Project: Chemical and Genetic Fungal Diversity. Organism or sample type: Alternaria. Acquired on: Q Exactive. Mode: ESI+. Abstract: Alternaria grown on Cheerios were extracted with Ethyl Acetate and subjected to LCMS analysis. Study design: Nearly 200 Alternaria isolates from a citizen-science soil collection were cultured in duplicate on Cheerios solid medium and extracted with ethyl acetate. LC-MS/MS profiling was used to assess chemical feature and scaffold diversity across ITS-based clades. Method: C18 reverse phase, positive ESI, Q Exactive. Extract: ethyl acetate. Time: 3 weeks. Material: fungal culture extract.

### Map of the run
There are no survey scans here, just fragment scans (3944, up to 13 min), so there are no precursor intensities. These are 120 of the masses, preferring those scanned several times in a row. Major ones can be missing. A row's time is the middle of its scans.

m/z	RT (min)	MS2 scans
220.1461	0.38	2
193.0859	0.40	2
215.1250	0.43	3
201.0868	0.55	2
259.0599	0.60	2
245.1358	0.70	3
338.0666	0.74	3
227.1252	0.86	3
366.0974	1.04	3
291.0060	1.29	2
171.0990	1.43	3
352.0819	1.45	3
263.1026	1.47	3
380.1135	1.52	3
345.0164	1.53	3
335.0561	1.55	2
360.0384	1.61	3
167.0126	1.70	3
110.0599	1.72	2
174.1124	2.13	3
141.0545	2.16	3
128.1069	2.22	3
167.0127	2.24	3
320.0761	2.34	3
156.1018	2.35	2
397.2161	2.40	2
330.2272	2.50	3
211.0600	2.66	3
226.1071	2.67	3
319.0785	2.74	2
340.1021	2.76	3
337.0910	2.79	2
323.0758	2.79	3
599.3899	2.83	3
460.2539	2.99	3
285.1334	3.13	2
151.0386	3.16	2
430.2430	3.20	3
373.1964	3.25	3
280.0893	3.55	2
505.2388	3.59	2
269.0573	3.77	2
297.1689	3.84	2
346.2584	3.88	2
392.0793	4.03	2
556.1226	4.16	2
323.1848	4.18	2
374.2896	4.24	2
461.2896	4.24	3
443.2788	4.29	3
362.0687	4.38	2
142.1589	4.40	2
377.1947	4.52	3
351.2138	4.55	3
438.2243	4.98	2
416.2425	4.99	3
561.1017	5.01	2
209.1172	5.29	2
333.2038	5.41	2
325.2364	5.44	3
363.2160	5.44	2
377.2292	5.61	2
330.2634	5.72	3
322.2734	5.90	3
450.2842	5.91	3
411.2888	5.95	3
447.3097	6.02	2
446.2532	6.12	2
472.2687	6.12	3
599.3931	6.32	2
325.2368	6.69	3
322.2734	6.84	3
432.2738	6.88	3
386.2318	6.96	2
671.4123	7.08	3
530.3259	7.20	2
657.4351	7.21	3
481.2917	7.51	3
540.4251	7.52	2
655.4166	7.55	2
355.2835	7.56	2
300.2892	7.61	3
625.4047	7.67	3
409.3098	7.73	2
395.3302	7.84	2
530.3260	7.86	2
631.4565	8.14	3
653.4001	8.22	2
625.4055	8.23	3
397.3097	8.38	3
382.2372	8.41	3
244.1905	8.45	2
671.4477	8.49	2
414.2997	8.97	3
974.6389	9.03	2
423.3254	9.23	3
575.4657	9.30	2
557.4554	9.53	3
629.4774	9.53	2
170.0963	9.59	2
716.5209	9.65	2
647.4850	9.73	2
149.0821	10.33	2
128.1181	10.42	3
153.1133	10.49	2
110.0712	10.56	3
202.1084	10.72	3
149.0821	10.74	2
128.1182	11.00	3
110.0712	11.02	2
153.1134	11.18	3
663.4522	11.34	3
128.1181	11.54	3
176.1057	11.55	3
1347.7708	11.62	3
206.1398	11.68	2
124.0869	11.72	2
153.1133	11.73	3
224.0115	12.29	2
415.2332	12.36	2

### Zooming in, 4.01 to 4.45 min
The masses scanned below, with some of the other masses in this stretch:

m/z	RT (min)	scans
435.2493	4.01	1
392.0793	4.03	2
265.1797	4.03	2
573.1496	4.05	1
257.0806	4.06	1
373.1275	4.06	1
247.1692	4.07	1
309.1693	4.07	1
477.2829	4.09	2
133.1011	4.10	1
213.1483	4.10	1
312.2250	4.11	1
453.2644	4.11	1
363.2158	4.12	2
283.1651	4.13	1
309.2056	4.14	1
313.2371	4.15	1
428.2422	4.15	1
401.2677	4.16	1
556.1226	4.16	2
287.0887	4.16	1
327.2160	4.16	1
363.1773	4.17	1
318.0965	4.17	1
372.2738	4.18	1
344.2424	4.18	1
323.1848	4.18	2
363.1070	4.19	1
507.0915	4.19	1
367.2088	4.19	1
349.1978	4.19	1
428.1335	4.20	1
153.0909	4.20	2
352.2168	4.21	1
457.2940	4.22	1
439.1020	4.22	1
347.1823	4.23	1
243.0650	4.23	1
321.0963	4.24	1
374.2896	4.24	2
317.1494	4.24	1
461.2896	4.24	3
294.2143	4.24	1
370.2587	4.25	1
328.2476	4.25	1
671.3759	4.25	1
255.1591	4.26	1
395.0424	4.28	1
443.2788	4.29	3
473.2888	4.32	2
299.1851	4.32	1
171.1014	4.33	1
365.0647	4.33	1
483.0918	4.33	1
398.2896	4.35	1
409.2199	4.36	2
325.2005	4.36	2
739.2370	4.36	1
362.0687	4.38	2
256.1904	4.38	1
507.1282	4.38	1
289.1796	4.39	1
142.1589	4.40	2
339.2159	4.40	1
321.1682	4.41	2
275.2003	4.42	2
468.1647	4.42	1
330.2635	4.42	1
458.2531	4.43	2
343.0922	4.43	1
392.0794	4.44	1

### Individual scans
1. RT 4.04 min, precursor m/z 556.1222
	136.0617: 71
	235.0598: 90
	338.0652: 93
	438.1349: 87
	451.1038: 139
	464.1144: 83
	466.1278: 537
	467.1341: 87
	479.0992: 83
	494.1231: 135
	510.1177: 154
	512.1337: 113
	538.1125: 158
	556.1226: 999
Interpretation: Likely formula C30H21NO10 ([M+H]+, ion C30H22NO10+).
Annotated peaks: 235.0598 = C12H11O5+; 338.0652 = C18H12NO6+; 451.1038 = C27H17NO6+•; 466.1278 = C28H20NO6+ loss of C2H2O4; 479.0992 = C28H17NO7+•; 494.1231 = C29H20NO7+ loss of CH2O3; 510.1177 = C29H20NO8+ loss of CH2O2; 512.1337 = C29H22NO8+ loss of CO2; 538.1125 = C30H20NO9+ loss of H2O; 556.1226 = precursor

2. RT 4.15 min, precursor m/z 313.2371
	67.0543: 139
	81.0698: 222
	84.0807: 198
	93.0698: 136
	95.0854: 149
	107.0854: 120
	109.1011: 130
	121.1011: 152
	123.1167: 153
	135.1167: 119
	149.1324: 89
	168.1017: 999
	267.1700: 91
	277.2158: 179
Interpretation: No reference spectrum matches. Formula: undetermined. Neutral losses: 2 H2O to 277.2158. Fragments with one fitting formula: 149.1324 C11H17+, 135.1167 C10H15+, 123.1167 C9H15+, 109.1011 C8H13+, 107.0854 C8H11+, 95.0854 C7H11+, 93.0698 C7H9+, 84.0807 C5H10N+, 81.0698 C6H9+, 67.0543 C5H7+.

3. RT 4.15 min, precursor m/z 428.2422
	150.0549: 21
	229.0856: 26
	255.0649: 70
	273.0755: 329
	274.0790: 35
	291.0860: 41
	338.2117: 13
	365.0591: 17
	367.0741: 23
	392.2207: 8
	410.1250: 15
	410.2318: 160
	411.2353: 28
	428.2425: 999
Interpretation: Ion formula C25H34NO5+; adduct and structure open.
Annotated peaks: 150.0549 = C8H8NO2+; 229.0856 = C14H13O3+; 255.0649 = C15H11O4+; 273.0755 = C15H13O5+; 410.2318 = C25H32NO4+ loss of H2O; 428.2425 = precursor

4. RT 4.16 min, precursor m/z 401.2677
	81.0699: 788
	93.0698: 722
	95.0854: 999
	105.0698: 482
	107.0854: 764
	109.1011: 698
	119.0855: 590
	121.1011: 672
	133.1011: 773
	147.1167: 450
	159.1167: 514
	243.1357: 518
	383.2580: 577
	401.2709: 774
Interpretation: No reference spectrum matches. Formula: undetermined. Neutral losses: H2O to 383.2580. Fragments with one fitting formula: 159.1167 C12H15+, 147.1167 C11H15+, 133.1011 C10H13+, 119.0855 C9H11+, 109.1011 C8H13+, 107.0854 C8H11+, 105.0698 C8H9+, 95.0854 C7H11+, 93.0698 C7H9+, 81.0699 C6H9+.

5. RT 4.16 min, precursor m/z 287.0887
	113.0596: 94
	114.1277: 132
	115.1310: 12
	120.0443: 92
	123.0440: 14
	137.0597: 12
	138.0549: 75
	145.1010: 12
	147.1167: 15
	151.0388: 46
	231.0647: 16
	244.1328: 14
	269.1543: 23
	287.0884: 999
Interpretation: Tentative composition C14H16NaO5+. This scan alone may not settle the call.

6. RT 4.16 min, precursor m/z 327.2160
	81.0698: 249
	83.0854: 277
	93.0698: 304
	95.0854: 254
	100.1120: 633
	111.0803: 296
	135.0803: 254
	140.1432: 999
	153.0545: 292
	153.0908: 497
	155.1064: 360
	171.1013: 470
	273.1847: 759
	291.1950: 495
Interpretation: Ion formula C18H31O5+; adduct and structure open.
Annotated peaks: 81.0698 = C6H9+; 83.0854 = C6H11+; 93.0698 = C7H9+; 95.0854 = C7H11+; 111.0803 = C7H11O+; 135.0803 = C9H11O+; 153.0545 = C8H9O3+; 153.0908 = C9H13O2+; 155.1064 = C9H15O2+; 171.1013 = C9H15O3+; 273.1847 = C18H25O2+ loss of 3 H2O; 291.1950 = C18H27O3+ loss of 2 H2O

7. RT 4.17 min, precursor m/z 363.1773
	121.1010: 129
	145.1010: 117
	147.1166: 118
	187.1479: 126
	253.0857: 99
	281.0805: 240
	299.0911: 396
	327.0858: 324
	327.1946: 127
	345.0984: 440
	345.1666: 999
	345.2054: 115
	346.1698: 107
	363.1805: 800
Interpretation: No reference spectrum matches. Formula: undetermined. Neutral losses: H2O to 345.1666. Fragments with one fitting formula: 147.1166 C11H15+, 145.1010 C11H13+.

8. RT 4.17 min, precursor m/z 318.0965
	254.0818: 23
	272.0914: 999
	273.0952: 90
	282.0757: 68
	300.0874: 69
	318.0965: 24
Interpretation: Likely formula C16H15NO6 ([M+H]+, ion C16H16NO6+).
Annotated peaks: 272.0914 = C15H14NO4+ loss of CH2O2; 282.0757 = C16H12NO4+ loss of 2 H2O; 300.0874 = C16H14NO5+ loss of H2O; 318.0965 = precursor

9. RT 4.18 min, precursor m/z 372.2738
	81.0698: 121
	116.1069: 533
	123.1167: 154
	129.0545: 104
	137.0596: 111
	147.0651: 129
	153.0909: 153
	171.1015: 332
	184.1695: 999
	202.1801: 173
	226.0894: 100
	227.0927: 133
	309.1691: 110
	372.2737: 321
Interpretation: Tentative composition C20H38NO5+.
Annotated peaks: 81.0698 = C6H9+; 116.1069 = C6H14NO+; 123.1167 = C9H15+; 129.0545 = C6H9O3+; 137.0596 = C8H9O2+; 147.0651 = C6H11O4+; 153.0909 = C9H13O2+; 171.1015 = C9H15O3+; 184.1695 = C11H22NO+; 202.1801 = C11H24NO2+; 372.2737 = precursor

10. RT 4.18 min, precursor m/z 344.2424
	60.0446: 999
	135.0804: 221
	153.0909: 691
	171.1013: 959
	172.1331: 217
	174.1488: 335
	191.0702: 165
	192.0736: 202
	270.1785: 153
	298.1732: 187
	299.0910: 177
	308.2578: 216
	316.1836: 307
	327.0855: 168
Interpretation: Tentative composition C18H34NO5+.
Annotated peaks: 60.0446 = C2H6NO+; 135.0804 = C9H11O+; 153.0909 = C9H13O2+; 171.1013 = C9H15O3+; 172.1331 = C9H18NO2+; 174.1488 = C9H20NO2+

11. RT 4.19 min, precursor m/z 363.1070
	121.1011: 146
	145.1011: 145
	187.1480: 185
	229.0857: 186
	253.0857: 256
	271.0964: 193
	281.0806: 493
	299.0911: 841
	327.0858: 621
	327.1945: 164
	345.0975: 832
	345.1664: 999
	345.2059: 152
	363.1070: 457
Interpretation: Likely formula C18H18O8 ([M+H]+, ion C18H19O8+).
Annotated peaks: 145.1011 = C11H13+; 229.0857 = C14H13O3+; 253.0857 = C16H13O3+; 271.0964 = C16H15O4+ loss of C2H4O4; 281.0806 = C17H13O4+; 299.0911 = C17H15O5+ loss of CH2O2 + H2O; 327.0858 = C18H15O6+ loss of 2 H2O; 345.0975 = C18H17O7+ loss of H2O; 363.1070 = precursor

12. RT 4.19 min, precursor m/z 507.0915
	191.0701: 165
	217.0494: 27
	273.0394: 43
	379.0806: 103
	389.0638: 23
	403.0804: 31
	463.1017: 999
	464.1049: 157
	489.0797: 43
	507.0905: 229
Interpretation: Tentative composition C26H19O11+.
Annotated peaks: 191.0701 = C11H11O3+; 273.0394 = C14H9O6+; 379.0806 = C21H15O7+; 463.1017 = C25H19O9+ loss of CO2; 489.0797 = C26H17O10+ loss of H2O; 507.0905 = precursor

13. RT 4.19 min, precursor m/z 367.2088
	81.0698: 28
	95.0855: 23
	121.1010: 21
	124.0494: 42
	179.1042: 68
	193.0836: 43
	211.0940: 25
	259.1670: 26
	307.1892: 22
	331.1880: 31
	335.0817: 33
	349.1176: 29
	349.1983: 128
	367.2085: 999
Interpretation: Likely formula C18H32O6 ([M+Na]+, ion C18H32NaO6+).
Annotated peaks: 81.0698 = C6H9+; 95.0855 = C7H11+; 179.1042 = C9H16NaO2+; 193.0836 = C9H14NaO3+; 211.0940 = C9H16NaO4+; 259.1670 = C15H24NaO2+; 307.1892 = C18H27O4+; 349.1983 = C18H30NaO5+ loss of H2O; 367.2085 = precursor

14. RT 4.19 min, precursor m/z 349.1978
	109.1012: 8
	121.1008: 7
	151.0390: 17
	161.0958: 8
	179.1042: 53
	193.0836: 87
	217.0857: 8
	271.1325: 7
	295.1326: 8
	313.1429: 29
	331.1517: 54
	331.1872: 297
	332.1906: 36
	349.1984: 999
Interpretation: Likely formula C18H30O5 ([M+Na]+, ion C18H30NaO5+).
Annotated peaks: 151.0390 = C8H7O3+; 179.1042 = C9H16NaO2+; 193.0836 = C9H14NaO3+; 331.1872 = C18H28NaO4+ loss of H2O; 349.1984 = precursor
Possible structures for C18H30O5 [M+Na]+ (probability): 2,3-Dinor-PGE1, CCCCCC(O)C=CC1C(O)CC(=O)C1CCCCC(=O)O (0.07); 16-D1c-PhytoP, CCC(O)C=CC1C(=O)CC(O)C1CCCCCCCC(=O)O (0.07); not listed (0.86)

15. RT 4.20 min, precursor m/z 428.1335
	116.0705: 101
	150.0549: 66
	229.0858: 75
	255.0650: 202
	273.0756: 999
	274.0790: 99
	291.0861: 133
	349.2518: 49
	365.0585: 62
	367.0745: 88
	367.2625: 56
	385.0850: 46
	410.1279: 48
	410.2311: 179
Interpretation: Ion formula C22H22NO8+; adduct and structure open.
Annotated peaks: 116.0705 = C5H10NO2+; 150.0549 = C8H8NO2+; 229.0858 = C14H13O3+; 255.0650 = C15H11O4+; 273.0756 = C15H13O5+; 291.0861 = C15H15O6+

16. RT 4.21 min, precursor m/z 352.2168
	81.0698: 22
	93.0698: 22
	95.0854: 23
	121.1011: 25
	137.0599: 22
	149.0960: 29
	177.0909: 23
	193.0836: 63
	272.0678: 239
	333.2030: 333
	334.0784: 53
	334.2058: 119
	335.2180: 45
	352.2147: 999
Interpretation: Tentative composition C18H32NaO5+. The selected precursor is its M+1 isotope peak.

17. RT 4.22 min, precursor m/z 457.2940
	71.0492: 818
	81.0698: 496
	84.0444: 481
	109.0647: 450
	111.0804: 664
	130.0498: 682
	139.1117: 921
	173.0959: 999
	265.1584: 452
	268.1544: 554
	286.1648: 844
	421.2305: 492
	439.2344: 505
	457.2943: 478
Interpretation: Ion formula C28H41O5+; adduct and structure open. This scan alone may not settle the call.
Annotated peaks: 71.0492 = C4H7O+; 81.0698 = C6H9+; 109.0647 = C7H9O+; 111.0804 = C7H11O+; 139.1117 = C9H15O+; 173.0959 = C12H13O+; 265.1584 = C19H21O+; 457.2943 = precursor

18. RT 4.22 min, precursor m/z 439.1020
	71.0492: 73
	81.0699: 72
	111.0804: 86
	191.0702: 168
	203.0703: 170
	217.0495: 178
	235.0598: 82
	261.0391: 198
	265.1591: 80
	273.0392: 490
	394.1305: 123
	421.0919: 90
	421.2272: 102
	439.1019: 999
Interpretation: Tentative composition C23H19O9+.
Annotated peaks: 71.0492 = C4H7O+; 81.0699 = C6H9+; 111.0804 = C7H11O+; 191.0702 = C11H11O3+; 203.0703 = C12H11O3+; 217.0495 = C12H9O4+; 235.0598 = C12H11O5+; 261.0391 = C13H9O6+; 273.0392 = C14H9O6+; 421.0919 = C23H17O8+ loss of H2O; 439.1019 = precursor

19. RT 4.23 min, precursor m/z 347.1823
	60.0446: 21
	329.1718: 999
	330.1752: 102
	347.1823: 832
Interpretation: Likely formula C18H28O5 ([M+Na]+, ion C18H28NaO5+).
Annotated peaks: 329.1718 = C18H26NaO4+ loss of H2O; 347.1823 = precursor
Possible structures for C18H28O5 [M+Na]+ (probability): Hymeglusin, CC(=CC(=O)O)C=C(C)CC(C)CCCCC1OC(=O)C1CO (0.24); CCC1C(=O)CC(O)C1C=CC(O)CC=CCCCCC(=O)O (0.07); CCC(O)C=CC1C(O)CC(=O)C1CC=CCCCCC(=O)O (0.04); CCC=CCC1C(O)CC(=O)C1C=CC(O)CCCCC(=O)O (0.04); not listed (0.61)

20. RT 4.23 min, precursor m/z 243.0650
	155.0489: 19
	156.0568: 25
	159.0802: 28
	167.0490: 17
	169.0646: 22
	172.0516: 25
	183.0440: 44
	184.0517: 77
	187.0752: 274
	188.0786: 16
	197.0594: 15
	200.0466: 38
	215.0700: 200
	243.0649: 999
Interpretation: Ion formula C14H11O4+; adduct and structure open.
Annotated peaks: 155.0489 = C11H7O+ loss of C3H4O3; 159.0802 = C11H11O+ loss of C3O3; 167.0490 = C12H7O+ loss of C2H4O3; 169.0646 = C12H9O+ loss of C2H2O3; 183.0440 = C12H7O2+ loss of C2H4O2; 184.0517 = C12H8O2+•; 187.0752 = C12H11O2+ loss of C2O2; 197.0594 = C13H9O2+ loss of CH2O2; 200.0466 = C12H8O3+•; 215.0700 = C13H11O3+ loss of CO; 243.0649 = precursor

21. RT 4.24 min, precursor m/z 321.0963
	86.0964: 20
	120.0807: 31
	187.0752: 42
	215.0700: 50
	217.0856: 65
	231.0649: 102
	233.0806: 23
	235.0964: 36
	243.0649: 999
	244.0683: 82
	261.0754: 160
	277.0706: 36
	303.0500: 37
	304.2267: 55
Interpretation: Likely formula C16H16O7 ([M+H]+, ion C16H17O7+).
Annotated peaks: 187.0752 = C12H11O2+; 215.0700 = C13H11O3+; 217.0856 = C13H13O3+; 231.0649 = C13H11O4+ loss of C3H6O3; 243.0649 = C14H11O4+ loss of C2H6O3; 261.0754 = C14H13O5+ loss of C2H4O2

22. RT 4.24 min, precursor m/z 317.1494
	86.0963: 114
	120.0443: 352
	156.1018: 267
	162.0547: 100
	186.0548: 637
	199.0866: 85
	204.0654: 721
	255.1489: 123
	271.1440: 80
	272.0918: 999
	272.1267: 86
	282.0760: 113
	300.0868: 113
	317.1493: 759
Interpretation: Likely formula C17H20N2O4 ([M+H]+, ion C17H21N2O4+).
Annotated peaks: 86.0963 = C5H12N+; 120.0443 = C7H6NO+; 156.1018 = C8H14NO2+; 162.0547 = C9H8NO2+; 186.0548 = C11H8NO2+; 199.0866 = C12H11N2O+; 204.0654 = C11H10NO3+; 255.1489 = C16H19N2O+ loss of CH2O3; 271.1440 = C16H19N2O2+ loss of CH2O2; 272.0918 = C15H14NO4+ loss of C2H7N; 317.1493 = precursor

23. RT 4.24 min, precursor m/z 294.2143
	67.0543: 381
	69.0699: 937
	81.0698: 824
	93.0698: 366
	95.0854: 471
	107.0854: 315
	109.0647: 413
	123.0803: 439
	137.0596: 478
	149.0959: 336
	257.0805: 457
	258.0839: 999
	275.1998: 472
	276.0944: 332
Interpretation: Ion formula C18H29O3+; adduct and structure open. The selected precursor is its M+1 isotope peak.

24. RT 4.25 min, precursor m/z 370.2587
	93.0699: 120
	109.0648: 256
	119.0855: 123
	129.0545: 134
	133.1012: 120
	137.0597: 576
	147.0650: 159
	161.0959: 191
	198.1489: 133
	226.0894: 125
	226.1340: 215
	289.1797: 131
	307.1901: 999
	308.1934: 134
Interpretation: Likely formula C20H32O5 ([M+NH4]+, ion C20H36NO5+).
Annotated peaks: 93.0699 = C7H9+; 109.0648 = C7H9O+; 119.0855 = C9H11+; 129.0545 = C6H9O3+; 133.1012 = C10H13+; 137.0597 = C8H9O2+; 147.0650 = C6H11O4+; 161.0959 = C11H13O+; 198.1489 = C11H20NO2+; 289.1797 = C18H25O3+; 307.1901 = C18H27O4+

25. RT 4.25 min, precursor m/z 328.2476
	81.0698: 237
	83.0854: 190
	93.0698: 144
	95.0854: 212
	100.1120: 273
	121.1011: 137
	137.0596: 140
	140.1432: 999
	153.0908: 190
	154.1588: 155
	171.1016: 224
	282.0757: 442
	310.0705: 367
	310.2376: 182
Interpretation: Ion formula C18H34NO4+; adduct and structure open.
Annotated peaks: 81.0698 = C6H9+; 83.0854 = C6H11+; 93.0698 = C7H9+; 95.0854 = C7H11+; 100.1120 = C6H14N+; 137.0596 = C8H9O2+; 140.1432 = C9H18N+; 153.0908 = C9H13O2+; 154.1588 = C10H20N+; 171.1016 = C9H15O3+; 310.2376 = C18H32NO3+ loss of H2O

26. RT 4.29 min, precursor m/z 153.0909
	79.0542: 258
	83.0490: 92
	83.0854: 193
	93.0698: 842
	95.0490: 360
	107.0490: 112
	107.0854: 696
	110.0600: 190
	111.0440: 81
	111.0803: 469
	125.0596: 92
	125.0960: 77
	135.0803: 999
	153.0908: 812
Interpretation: Ion formula C9H13O2+; adduct and structure open.
Annotated peaks: 79.0542 = C6H7+ loss of C3H6O2; 83.0490 = C5H7O+ loss of C4H6O; 83.0854 = C6H11+ loss of C3H2O2; 93.0698 = C7H9+ loss of C2H4O2; 95.0490 = C6H7O+ loss of C3H6O; 107.0490 = C7H7O+ loss of C2H6O; 107.0854 = C8H11+ loss of CH2O2; 111.0440 = C6H7O2+ loss of C3H6; 111.0803 = C7H11O+ loss of C2H2O; 125.0596 = C7H9O2+ loss of C2H4; 125.0960 = C8H13O+ loss of CO; 135.0803 = C9H11O+ loss of H2O; 153.0908 = precursor

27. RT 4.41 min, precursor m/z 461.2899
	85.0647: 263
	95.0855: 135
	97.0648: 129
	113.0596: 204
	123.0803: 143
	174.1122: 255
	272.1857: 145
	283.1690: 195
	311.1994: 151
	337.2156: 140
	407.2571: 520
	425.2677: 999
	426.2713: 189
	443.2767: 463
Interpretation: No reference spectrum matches. Formula: undetermined. Fragments with one fitting formula: 174.1122 C8H16NO3+, 123.0803 C8H11O+, 113.0596 C6H9O2+, 97.0648 C6H9O+, 95.0855 C7H11+, 85.0647 C5H9O+.

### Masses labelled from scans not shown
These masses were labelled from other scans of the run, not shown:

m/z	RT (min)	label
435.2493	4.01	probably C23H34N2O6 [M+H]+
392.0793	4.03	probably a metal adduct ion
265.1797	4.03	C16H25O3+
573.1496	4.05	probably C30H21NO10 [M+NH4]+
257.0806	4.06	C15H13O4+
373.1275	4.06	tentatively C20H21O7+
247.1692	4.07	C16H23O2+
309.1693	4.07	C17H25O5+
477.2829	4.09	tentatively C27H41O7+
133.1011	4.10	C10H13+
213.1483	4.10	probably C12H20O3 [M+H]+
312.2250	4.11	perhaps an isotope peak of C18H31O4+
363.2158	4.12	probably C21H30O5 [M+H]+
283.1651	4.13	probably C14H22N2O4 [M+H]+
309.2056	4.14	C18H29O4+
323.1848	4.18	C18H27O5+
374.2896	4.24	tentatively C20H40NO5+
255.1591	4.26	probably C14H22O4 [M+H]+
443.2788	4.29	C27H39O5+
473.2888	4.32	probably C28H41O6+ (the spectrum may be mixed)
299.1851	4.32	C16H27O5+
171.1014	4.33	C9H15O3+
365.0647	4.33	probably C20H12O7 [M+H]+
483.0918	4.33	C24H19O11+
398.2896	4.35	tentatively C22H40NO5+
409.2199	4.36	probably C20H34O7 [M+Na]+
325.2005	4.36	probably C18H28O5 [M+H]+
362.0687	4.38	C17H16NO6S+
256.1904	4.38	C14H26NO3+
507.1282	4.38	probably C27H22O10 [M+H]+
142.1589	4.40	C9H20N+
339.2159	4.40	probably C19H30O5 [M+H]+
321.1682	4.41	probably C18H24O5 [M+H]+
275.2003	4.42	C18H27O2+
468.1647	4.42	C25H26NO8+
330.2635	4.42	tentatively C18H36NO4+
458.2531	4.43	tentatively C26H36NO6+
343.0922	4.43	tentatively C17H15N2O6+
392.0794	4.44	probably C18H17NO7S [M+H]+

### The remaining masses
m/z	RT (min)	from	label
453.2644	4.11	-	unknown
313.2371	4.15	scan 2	unknown
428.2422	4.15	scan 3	C25H34NO5+
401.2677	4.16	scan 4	unknown
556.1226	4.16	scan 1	probably C30H21NO10 [M+H]+
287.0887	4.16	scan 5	tentatively C14H16NaO5+
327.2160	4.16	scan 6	C18H31O5+
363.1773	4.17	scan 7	unknown
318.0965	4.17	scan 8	probably C16H15NO6 [M+H]+
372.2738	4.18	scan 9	tentatively C20H38NO5+
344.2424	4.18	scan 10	tentatively C18H34NO5+
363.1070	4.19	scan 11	probably C18H18O8 [M+H]+
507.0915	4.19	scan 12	tentatively C26H19O11+
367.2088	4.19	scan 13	probably C18H32O6 [M+Na]+
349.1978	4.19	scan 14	probably C18H30O5 [M+Na]+
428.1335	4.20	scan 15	C22H22NO8+
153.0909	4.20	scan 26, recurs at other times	C9H13O2+ (perhaps background, or a peak's tail)
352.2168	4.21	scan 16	perhaps an isotope peak of C18H32NaO5+
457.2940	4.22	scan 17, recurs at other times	probably C28H41O5+ (perhaps background, or a peak's tail)
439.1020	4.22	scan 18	tentatively C23H19O9+
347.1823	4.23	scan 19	probably C18H28O5 [M+Na]+
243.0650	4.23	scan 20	C14H11O4+
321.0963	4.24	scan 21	probably C16H16O7 [M+H]+
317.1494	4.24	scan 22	probably C17H20N2O4 [M+H]+
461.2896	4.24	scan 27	unknown
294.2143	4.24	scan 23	perhaps an isotope peak of C18H29O3+
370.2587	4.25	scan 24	probably C20H32O5 [M+NH4]+
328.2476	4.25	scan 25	C18H34NO4+
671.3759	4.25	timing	probably [2M+Na]+ of the molecule that gives 347.1823 (C18H28O5)
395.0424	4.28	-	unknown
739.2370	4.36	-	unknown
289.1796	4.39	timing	probably [M+H-2H2O]+ of the molecule that gives 325.2005 (C18H28O5)

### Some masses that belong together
- At 4.23 min, 2 masses probably come from one molecule, C18H28O5: 347.1823 [M+Na]+ and 671.3759 [2M+Na]+.
- At 4.36 min, 2 masses probably come from one molecule, C18H28O5: 325.2005 [M+H]+ and 289.1796 [M+H-2H2O]+.